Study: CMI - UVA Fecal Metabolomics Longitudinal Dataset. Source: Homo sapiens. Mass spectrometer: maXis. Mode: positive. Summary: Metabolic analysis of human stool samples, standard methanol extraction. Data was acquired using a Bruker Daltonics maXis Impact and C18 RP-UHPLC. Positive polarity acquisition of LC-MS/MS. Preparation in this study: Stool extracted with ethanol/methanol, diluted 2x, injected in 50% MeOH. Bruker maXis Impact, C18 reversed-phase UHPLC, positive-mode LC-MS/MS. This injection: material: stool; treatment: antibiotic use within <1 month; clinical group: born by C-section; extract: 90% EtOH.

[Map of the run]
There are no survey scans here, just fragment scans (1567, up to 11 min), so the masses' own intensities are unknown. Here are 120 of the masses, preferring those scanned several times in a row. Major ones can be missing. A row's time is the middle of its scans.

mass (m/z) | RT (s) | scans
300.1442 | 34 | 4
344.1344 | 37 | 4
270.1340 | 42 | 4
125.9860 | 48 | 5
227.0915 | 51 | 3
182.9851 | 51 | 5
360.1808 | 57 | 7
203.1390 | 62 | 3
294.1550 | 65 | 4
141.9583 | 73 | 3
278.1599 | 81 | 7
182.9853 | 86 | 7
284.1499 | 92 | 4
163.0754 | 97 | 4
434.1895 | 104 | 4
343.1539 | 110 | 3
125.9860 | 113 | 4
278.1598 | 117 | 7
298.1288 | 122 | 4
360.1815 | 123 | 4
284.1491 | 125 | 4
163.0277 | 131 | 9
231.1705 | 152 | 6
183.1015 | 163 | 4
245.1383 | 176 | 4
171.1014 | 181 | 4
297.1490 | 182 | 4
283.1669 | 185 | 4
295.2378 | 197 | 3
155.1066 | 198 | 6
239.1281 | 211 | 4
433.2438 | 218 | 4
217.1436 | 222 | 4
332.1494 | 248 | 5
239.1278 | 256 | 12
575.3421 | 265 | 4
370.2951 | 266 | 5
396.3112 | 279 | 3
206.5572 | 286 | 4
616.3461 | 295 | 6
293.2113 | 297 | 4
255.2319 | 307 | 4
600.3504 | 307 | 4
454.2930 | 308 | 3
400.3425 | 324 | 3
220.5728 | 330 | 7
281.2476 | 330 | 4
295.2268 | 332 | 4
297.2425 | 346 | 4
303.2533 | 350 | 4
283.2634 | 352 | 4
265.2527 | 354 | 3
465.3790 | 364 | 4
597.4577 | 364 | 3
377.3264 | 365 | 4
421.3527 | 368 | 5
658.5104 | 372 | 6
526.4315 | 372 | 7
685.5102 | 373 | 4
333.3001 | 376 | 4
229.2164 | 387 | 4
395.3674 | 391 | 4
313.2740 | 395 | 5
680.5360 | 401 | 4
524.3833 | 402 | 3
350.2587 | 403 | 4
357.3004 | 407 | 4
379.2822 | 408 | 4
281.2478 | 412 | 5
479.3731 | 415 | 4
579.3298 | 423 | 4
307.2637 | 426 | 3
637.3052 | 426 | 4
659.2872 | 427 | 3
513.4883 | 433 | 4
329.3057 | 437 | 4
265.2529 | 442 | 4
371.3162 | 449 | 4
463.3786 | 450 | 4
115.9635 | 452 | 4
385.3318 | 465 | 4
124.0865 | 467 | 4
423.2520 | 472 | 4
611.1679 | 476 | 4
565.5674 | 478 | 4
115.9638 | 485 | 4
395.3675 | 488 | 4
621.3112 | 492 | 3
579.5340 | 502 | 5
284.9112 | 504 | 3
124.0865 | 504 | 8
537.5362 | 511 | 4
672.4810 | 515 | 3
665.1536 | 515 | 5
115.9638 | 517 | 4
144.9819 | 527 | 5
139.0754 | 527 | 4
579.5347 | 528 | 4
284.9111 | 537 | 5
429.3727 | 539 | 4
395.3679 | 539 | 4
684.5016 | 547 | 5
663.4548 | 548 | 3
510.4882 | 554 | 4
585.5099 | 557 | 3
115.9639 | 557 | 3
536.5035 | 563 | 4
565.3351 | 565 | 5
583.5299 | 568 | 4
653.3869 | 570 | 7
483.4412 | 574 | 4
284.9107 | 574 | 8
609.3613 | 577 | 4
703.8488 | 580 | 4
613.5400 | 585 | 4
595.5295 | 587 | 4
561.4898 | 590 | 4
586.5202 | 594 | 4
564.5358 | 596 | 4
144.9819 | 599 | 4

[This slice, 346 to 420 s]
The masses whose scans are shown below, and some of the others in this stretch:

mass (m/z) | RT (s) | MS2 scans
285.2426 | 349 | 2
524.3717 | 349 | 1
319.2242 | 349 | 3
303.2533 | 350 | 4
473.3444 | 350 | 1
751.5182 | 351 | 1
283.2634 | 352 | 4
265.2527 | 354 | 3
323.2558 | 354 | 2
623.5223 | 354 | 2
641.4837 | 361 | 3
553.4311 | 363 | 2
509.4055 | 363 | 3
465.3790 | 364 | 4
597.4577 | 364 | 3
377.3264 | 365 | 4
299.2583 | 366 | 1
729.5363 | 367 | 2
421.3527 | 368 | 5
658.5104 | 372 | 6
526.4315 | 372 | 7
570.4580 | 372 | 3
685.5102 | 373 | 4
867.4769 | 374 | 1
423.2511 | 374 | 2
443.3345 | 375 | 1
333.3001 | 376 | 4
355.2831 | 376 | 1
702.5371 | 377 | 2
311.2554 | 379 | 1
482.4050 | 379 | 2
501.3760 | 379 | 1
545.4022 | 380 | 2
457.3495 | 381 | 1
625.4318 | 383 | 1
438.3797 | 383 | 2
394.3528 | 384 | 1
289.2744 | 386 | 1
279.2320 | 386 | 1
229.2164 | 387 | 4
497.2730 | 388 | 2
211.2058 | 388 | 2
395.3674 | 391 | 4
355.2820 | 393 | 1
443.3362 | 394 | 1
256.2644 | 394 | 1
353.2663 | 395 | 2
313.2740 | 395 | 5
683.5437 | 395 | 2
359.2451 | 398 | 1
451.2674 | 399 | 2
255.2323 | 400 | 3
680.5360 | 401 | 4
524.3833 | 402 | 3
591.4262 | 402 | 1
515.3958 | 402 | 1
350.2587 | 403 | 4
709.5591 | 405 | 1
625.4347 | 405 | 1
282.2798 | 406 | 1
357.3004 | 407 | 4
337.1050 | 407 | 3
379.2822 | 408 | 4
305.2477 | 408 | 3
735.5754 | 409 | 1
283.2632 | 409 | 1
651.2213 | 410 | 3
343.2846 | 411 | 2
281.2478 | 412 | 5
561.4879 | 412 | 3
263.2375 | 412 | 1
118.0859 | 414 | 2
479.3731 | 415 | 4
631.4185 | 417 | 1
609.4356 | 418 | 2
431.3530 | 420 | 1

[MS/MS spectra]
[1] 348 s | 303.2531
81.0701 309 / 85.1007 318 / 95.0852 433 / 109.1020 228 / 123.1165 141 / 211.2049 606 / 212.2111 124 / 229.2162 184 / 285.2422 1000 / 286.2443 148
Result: Level 3: C17H34O4 | [M+H]+ | MG 14:0 or isomer. Branching and the place of the chain on the backbone are not determined. Belongs to monoacylglycerol.
Fragment ions:
- 81.0701 C6H9+
- 85.1007 C6H13+
- 95.0852 C7H11+
- 123.1165 C9H15+
- 211.2049 C14H27O+ loss of C3H8O3
- 229.2162 C14H29O2+ loss of C3H6O2
- 285.2422 C17H33O3+ loss of H2O

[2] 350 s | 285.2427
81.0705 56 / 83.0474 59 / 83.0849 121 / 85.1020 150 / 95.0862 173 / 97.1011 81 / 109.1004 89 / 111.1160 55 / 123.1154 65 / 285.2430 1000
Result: Comes out with scan 1, and the two masses fit one molecule, C17H34O4, as [M+H]+ there and [M+H-H2O]+ here. That would make the ion C17H33O3+.

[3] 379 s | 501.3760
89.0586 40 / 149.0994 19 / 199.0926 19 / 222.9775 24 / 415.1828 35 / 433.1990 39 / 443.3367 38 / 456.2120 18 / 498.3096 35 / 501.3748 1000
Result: Formula: undetermined. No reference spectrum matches.

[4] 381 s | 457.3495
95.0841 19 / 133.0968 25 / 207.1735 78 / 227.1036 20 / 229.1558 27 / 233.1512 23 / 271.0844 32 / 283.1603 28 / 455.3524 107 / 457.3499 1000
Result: Fragments with one fitting formula: 133.0968 C5H13N2O2+. Formula: undetermined. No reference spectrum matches.

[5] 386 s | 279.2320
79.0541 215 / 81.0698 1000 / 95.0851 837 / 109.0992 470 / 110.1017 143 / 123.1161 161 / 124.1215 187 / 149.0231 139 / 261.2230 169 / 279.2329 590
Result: Fragments with one fitting formula: 123.1161 C9H15+, 95.0851 C7H11+, 81.0698 C6H9+, 79.0541 C6H7+. Formula: undetermined. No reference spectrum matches.

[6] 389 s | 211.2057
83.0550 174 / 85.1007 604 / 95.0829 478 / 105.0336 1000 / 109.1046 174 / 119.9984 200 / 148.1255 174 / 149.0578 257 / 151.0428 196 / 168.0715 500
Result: Best ion formula, uncertain: C14H27O+. Much of the strong signal is not assigned to this ion.

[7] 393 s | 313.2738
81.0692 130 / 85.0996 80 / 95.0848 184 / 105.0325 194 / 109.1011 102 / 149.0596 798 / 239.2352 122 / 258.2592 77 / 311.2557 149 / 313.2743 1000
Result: Ion formula C19H37O3+; adduct and structure open.

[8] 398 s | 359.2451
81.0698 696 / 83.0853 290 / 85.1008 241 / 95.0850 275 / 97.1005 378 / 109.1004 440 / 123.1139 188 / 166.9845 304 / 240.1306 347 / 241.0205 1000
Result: Fragments with one fitting formula: 109.1004 C8H13+, 97.1005 C7H13+, 95.0850 C7H11+, 85.1008 C6H13+, 83.0853 C6H11+, 81.0698 C6H9+. Formula: undetermined. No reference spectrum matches.

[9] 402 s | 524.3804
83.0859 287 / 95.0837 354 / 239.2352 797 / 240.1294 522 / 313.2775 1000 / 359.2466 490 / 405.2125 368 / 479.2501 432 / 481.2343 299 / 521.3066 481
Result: Fragments with one fitting formula: 83.0859 C6H11+. Formula: undetermined. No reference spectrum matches.

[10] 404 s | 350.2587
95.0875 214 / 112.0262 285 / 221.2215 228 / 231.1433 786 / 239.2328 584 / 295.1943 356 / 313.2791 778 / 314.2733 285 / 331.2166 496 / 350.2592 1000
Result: Formula: undetermined. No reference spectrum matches.

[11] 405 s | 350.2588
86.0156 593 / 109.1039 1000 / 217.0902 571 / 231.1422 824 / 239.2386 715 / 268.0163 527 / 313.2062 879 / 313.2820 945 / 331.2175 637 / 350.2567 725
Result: Formula: undetermined. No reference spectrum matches.

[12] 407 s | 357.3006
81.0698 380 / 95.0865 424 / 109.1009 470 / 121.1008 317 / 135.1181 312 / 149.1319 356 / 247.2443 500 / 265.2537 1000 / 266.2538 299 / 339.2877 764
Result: Ion formula C21H41O4+; adduct and structure open. A better scan would help confirm this.

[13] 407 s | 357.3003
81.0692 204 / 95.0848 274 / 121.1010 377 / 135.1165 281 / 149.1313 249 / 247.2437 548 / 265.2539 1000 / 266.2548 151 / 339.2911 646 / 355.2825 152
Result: Ion formula C21H41O4+; adduct and structure open. A better scan would help confirm this.

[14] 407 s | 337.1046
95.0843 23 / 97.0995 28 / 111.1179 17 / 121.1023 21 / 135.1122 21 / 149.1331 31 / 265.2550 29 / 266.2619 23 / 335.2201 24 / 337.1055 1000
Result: Best ion formula, uncertain: C18H18NaO5+.

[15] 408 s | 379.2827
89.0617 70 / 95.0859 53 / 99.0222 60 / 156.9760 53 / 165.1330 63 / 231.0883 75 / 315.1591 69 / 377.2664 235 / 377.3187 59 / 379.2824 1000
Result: Ion formula C21H40NaO4+; adduct and structure open. This ion alone may not settle the call.

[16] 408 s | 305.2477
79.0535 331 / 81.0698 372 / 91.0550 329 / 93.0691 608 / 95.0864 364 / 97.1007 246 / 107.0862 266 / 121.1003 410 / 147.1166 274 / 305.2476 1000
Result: Ion formula C20H33O2+; adduct and structure open.

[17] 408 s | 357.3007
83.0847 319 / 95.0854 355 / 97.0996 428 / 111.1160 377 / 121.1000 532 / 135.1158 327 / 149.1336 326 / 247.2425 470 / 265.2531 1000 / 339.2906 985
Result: Ion formula C21H41O4+; adduct and structure open.

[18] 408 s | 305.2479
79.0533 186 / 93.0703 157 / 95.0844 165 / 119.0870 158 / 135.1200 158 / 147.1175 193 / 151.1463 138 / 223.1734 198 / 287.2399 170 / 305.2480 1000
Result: Ion formula C20H33O2+; adduct and structure open.

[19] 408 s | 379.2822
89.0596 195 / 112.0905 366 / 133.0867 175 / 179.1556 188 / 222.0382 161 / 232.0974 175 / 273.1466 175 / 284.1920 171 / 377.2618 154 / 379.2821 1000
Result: Ion formula C21H40NaO4+; adduct and structure open. This ion alone may not settle the call. Much of the strong signal is not assigned to this ion.

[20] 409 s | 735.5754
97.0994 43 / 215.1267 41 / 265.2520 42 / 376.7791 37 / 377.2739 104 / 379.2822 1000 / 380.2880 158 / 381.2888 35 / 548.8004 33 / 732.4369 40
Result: A weak lead: MG 18:1, C21H40O4, [2M+Na]+. This ion alone may not settle the call. (p = 0.69).
Fragment ions:
- 215.1267 C11H19O4+
- 265.2520 C18H33O+

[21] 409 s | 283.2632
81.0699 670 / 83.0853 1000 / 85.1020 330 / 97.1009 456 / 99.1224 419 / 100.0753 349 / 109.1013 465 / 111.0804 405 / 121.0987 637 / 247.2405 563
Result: Ion formula C18H35O2+; adduct and structure open. Much of the strong signal is not assigned to this ion.

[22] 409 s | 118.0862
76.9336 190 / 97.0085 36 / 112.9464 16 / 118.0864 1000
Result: Ion formula C5H12NO2+; adduct and structure open.

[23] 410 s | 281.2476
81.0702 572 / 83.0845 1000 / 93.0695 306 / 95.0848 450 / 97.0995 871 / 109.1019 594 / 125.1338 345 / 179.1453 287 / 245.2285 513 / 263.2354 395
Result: Ion formula C18H33O2+; adduct and structure open. A better scan would help confirm this.

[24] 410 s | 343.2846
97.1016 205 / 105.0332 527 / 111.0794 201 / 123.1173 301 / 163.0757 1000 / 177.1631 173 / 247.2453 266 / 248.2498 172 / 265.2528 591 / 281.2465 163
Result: Best ion formula, uncertain: C20H39O4+. (p = 0.81).
Structure candidates for C20H38O4 [M+H]+, most likely first:
- MEDICA 16, CC(C)(CCCCCCCCCCC(C)(C)CC(=O)O)CC(=O)O (37%)
- 12-acetyloxyoctadecanoic acid, CCCCCCC(CCCCCCCCCCC(=O)O)OC(C)=O (5%)
- 3-acetyloxy-16-methylheptadecanoic acid, CC(=O)OC(CCCCCCCCCCCCC(C)C)CC(=O)O (4%)
- 3-Acetoxystearic acid, CCCCCCCCCCCCCCCC(CC(=O)O)OC(C)=O (3%)
- other (51%)
Fragment ions:
- 97.1016 C7H13+
- 105.0332 C7H5O+
- 111.0794 C7H11O+
- 123.1173 C9H15+
- 177.1631 C13H21+
- 265.2528 C18H33O+ loss of C2H6O3
- 281.2465 C18H33O2+ loss of C2H6O2

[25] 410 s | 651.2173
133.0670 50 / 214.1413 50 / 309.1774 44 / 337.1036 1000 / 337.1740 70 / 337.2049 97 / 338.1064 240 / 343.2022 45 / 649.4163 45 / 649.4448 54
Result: Best ion formula, uncertain: C36H36NaO10+. A better scan would help confirm this. (p = 0.78).
Fragment ions:
- 337.1036 C18H18NaO5+
- 343.2022 C23H28NaO+

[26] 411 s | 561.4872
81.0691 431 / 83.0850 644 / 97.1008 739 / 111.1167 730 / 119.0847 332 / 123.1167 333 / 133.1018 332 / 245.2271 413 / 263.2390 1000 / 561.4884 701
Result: Ion formula C36H65O4+; adduct and structure open. (p = 1.00).
Fragment ions:
- 81.0691 C6H9+
- 83.0850 C6H11+
- 97.1008 C7H13+
- 111.1167 C8H15+
- 119.0847 C9H11+
- 123.1167 C9H15+
- 133.1018 C10H13+
- 561.4884 C36H65O4+ (precursor)

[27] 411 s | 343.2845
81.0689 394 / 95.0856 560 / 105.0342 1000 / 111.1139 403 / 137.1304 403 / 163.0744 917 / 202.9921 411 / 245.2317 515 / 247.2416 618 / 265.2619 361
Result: Fragments with one fitting formula: 95.0856 C7H11+. Formula: undetermined. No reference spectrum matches.

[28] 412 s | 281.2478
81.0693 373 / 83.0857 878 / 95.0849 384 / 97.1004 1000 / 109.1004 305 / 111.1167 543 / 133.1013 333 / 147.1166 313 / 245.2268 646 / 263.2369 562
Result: Likely formula C18H32O2 ([M+H]+, ion C18H33O2+). (p = 0.83). Likely class: Fatty Acyls.
Fragment ions:
- 81.0693 C6H9+
- 83.0857 C6H11+ loss of C12H22O2
- 95.0849 C7H11+ loss of C11H22O2
- 97.1004 C7H13+ loss of C11H20O2
- 109.1004 C8H13+ loss of C10H20O2
- 111.1167 C8H15+ loss of C10H18O2
- 133.1013 C10H13+
- 147.1166 C11H15+
- 245.2268 C18H29+ loss of 2 H2O
- 263.2369 C18H31O+ loss of H2O

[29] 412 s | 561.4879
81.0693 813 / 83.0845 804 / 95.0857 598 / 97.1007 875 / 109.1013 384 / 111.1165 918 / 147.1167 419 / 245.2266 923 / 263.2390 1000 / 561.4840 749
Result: Comes out with scan 28, and together they fit one molecule, C18H32O2, as [M+H]+ there and [2M+H]+ here. So this ion is probably C36H65O4+.
Fragment ions:
- 81.0693 C6H9+
- 83.0845 C6H11+
- 95.0857 C7H11+
- 97.1007 C7H13+
- 109.1013 C8H13+
- 111.1165 C8H15+
- 147.1167 C11H15+
- 245.2266 C18H29+
- 561.4840 C36H65O4+ (precursor)

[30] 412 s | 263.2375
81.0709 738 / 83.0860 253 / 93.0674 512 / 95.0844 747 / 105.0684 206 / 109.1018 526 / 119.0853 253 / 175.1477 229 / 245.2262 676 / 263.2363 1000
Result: Appears at about the same time as scan 28, and together they fit one molecule, C18H32O2, as [M+H]+ there and [M+H-H2O]+ here. That would make the ion C18H31O+.

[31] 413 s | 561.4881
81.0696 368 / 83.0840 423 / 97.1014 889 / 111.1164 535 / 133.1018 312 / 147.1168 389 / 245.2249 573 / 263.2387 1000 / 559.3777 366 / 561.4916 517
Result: Comes out with scan 28, and together they fit one molecule, C18H32O2, as [M+H]+ there and [2M+H]+ here. Without that clue: Fragments with one fitting formula: 147.1168 C11H15+, 111.1164 C8H15+, 97.1014 C7H13+, 81.0696 C6H9+. Formula: undetermined. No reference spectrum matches.

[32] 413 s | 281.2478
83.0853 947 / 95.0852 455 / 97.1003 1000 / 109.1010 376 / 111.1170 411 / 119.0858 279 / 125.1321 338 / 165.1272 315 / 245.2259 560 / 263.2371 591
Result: Likely formula C18H32O2 ([M+H]+, ion C18H33O2+). (p = 0.83). Likely class: Fatty Acyls.
Fragment ions:
- 83.0853 C6H11+ loss of C12H22O2
- 95.0852 C7H11+ loss of C11H22O2
- 97.1003 C7H13+ loss of C11H20O2
- 109.1010 C8H13+ loss of C10H20O2
- 111.1170 C8H15+ loss of C10H18O2
- 119.0858 C9H11+
- 125.1321 C9H17+ loss of C9H16O2
- 165.1272 C11H17O+ loss of C7H16O
- 245.2259 C18H29+ loss of 2 H2O
- 263.2371 C18H31O+ loss of H2O

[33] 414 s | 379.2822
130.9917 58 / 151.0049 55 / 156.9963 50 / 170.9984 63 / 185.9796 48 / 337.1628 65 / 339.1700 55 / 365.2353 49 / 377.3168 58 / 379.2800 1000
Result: Comes out with scan 20, and together they fit one molecule, C21H40O4, as [2M+Na]+ there and [M+Na]+ here. So this ion is probably C21H40NaO4+.

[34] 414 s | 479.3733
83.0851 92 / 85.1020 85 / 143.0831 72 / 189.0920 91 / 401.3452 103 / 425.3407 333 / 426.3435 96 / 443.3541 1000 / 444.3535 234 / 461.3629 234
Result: Ion formula C29H51O5+; adduct and structure open. A better scan would help confirm this.

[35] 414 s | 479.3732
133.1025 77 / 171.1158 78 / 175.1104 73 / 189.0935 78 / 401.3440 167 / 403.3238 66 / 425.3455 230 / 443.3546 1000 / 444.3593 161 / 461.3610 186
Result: Ion formula C29H51O5+; adduct and structure open. A better scan would help confirm this.

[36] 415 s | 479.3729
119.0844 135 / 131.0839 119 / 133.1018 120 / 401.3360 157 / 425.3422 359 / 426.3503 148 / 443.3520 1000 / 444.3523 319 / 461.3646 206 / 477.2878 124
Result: Ion formula C29H51O5+; adduct and structure open. A better scan would help confirm this.

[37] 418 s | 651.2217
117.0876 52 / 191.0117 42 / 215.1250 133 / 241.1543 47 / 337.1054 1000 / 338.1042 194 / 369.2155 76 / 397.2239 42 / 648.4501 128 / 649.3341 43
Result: Best ion formula, uncertain: C36H36NaO10+. A better scan would help confirm this. (p = 0.81).
Fragment ions:
- 215.1250 C9H20NaO4+
- 337.1054 C20H17O5+

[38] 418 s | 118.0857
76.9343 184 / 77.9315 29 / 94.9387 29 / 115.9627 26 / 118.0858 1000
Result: Likely inorganic or metal-containing ion. (p = 0.80)

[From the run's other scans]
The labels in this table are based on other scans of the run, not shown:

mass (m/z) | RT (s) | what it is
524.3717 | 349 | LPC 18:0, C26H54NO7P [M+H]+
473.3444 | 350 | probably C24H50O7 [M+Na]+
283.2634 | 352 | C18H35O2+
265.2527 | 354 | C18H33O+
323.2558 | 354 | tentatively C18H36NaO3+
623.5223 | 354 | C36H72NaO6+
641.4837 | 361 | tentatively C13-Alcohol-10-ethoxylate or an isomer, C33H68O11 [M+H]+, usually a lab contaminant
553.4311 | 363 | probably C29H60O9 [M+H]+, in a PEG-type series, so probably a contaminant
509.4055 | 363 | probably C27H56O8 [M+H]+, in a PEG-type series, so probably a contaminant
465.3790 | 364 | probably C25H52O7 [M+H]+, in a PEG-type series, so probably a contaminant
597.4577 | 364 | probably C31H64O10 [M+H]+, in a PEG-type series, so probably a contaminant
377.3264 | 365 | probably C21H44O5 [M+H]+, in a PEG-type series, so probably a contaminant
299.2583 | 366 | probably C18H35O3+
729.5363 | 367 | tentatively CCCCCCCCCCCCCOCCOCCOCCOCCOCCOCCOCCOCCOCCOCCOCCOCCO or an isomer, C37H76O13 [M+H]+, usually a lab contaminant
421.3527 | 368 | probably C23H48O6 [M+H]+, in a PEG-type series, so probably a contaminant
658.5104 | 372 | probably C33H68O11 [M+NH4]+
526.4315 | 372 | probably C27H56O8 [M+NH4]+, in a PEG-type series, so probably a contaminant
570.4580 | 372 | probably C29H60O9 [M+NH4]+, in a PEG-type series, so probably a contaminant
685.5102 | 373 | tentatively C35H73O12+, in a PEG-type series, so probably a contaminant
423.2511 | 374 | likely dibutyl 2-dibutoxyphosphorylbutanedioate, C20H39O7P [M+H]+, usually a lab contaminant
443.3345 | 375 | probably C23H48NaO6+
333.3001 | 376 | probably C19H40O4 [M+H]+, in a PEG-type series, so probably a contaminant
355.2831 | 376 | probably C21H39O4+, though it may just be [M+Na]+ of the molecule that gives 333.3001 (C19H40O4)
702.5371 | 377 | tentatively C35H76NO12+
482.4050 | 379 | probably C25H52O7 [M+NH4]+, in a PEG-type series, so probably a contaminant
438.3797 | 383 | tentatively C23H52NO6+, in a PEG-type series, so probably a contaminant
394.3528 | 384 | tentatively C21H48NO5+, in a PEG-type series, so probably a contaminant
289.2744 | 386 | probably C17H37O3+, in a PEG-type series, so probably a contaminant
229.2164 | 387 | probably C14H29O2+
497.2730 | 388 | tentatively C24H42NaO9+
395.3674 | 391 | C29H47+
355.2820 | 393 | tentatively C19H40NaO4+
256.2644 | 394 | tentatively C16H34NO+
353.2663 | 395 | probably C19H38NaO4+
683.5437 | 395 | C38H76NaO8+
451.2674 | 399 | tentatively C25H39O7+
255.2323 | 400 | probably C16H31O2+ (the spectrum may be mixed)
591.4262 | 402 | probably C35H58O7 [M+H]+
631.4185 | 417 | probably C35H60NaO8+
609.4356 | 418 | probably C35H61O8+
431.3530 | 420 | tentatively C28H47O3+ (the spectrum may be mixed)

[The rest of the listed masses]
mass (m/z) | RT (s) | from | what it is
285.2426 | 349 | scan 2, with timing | probably [M+H-H2O]+ of the molecule that gives 303.2533 (tentatively MG 14:0 or an isomer)
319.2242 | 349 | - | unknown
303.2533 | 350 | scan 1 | tentatively MG 14:0 or an isomer, C17H34O4 [M+H]+
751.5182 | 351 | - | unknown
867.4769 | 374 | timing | probably [2M+Na]+ of the molecule that gives 423.2511 (likely dibutyl 2-dibutoxyphosphorylbutanedioate), usually a lab contaminant
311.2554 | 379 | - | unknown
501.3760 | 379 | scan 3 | unknown
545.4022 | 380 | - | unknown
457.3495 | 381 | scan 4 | unknown
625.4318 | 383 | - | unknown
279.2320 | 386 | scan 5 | unknown
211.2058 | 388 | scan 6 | tentatively C14H27O+ (the spectrum may be mixed)
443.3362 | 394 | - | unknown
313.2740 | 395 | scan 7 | probably C19H37O3+
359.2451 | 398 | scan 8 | unknown
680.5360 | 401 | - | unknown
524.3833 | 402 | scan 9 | unknown
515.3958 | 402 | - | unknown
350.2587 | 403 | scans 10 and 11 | unknown
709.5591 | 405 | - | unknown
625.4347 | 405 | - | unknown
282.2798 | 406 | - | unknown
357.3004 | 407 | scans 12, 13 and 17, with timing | probably [M+H]+ of the molecule that gives 735.5754 (tentatively MG 18:1)
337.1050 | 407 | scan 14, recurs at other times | tentatively C18H18NaO5+ (perhaps background, or a peak's tail)
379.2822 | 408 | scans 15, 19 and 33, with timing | probably [M+Na]+ of the molecule that gives 735.5754 (tentatively MG 18:1)
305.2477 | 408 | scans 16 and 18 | probably C20H33O2+
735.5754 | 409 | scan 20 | tentatively MG 18:1, C21H40O4 [2M+Na]+
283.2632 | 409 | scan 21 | probably C18H35O2+ (the spectrum may be mixed)
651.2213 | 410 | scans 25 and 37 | tentatively C36H36NaO10+
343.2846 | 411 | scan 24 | tentatively C20H39O4+
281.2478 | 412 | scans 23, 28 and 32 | probably C18H32O2 [M+H]+
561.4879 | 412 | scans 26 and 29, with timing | probably [2M+H]+ of the molecule that gives 281.2478 (C18H32O2)
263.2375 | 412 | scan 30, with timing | probably [M+H-H2O]+ of the molecule that gives 281.2478 (C18H32O2)
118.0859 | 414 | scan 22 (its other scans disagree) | probably C5H12NO2+
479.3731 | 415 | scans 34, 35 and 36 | probably C29H51O5+

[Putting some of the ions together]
- At 350 s, 2 masses probably come from one molecule, tentatively MG 14:0 or an isomer (C17H34O4): 303.2533 [M+H]+ and 285.2426 [M+H-H2O]+.
- At 374 s, 2 masses probably come from one molecule, likely dibutyl 2-dibutoxyphosphorylbutanedioate (C20H39O7P), usually a lab contaminant: 423.2511 [M+H]+ and 867.4769 [2M+Na]+.
- At 409 s, 3 masses probably come from one molecule, tentatively MG 18:1 (C21H40O4): 735.5754 [2M+Na]+, 357.3004 [M+H]+ and 379.2822 [M+Na]+.
- At 412 s, 3 masses probably come from one molecule, C18H32O2: 281.2478 [M+H]+, 263.2375 [M+H-H2O]+ and 561.4879 [2M+H]+.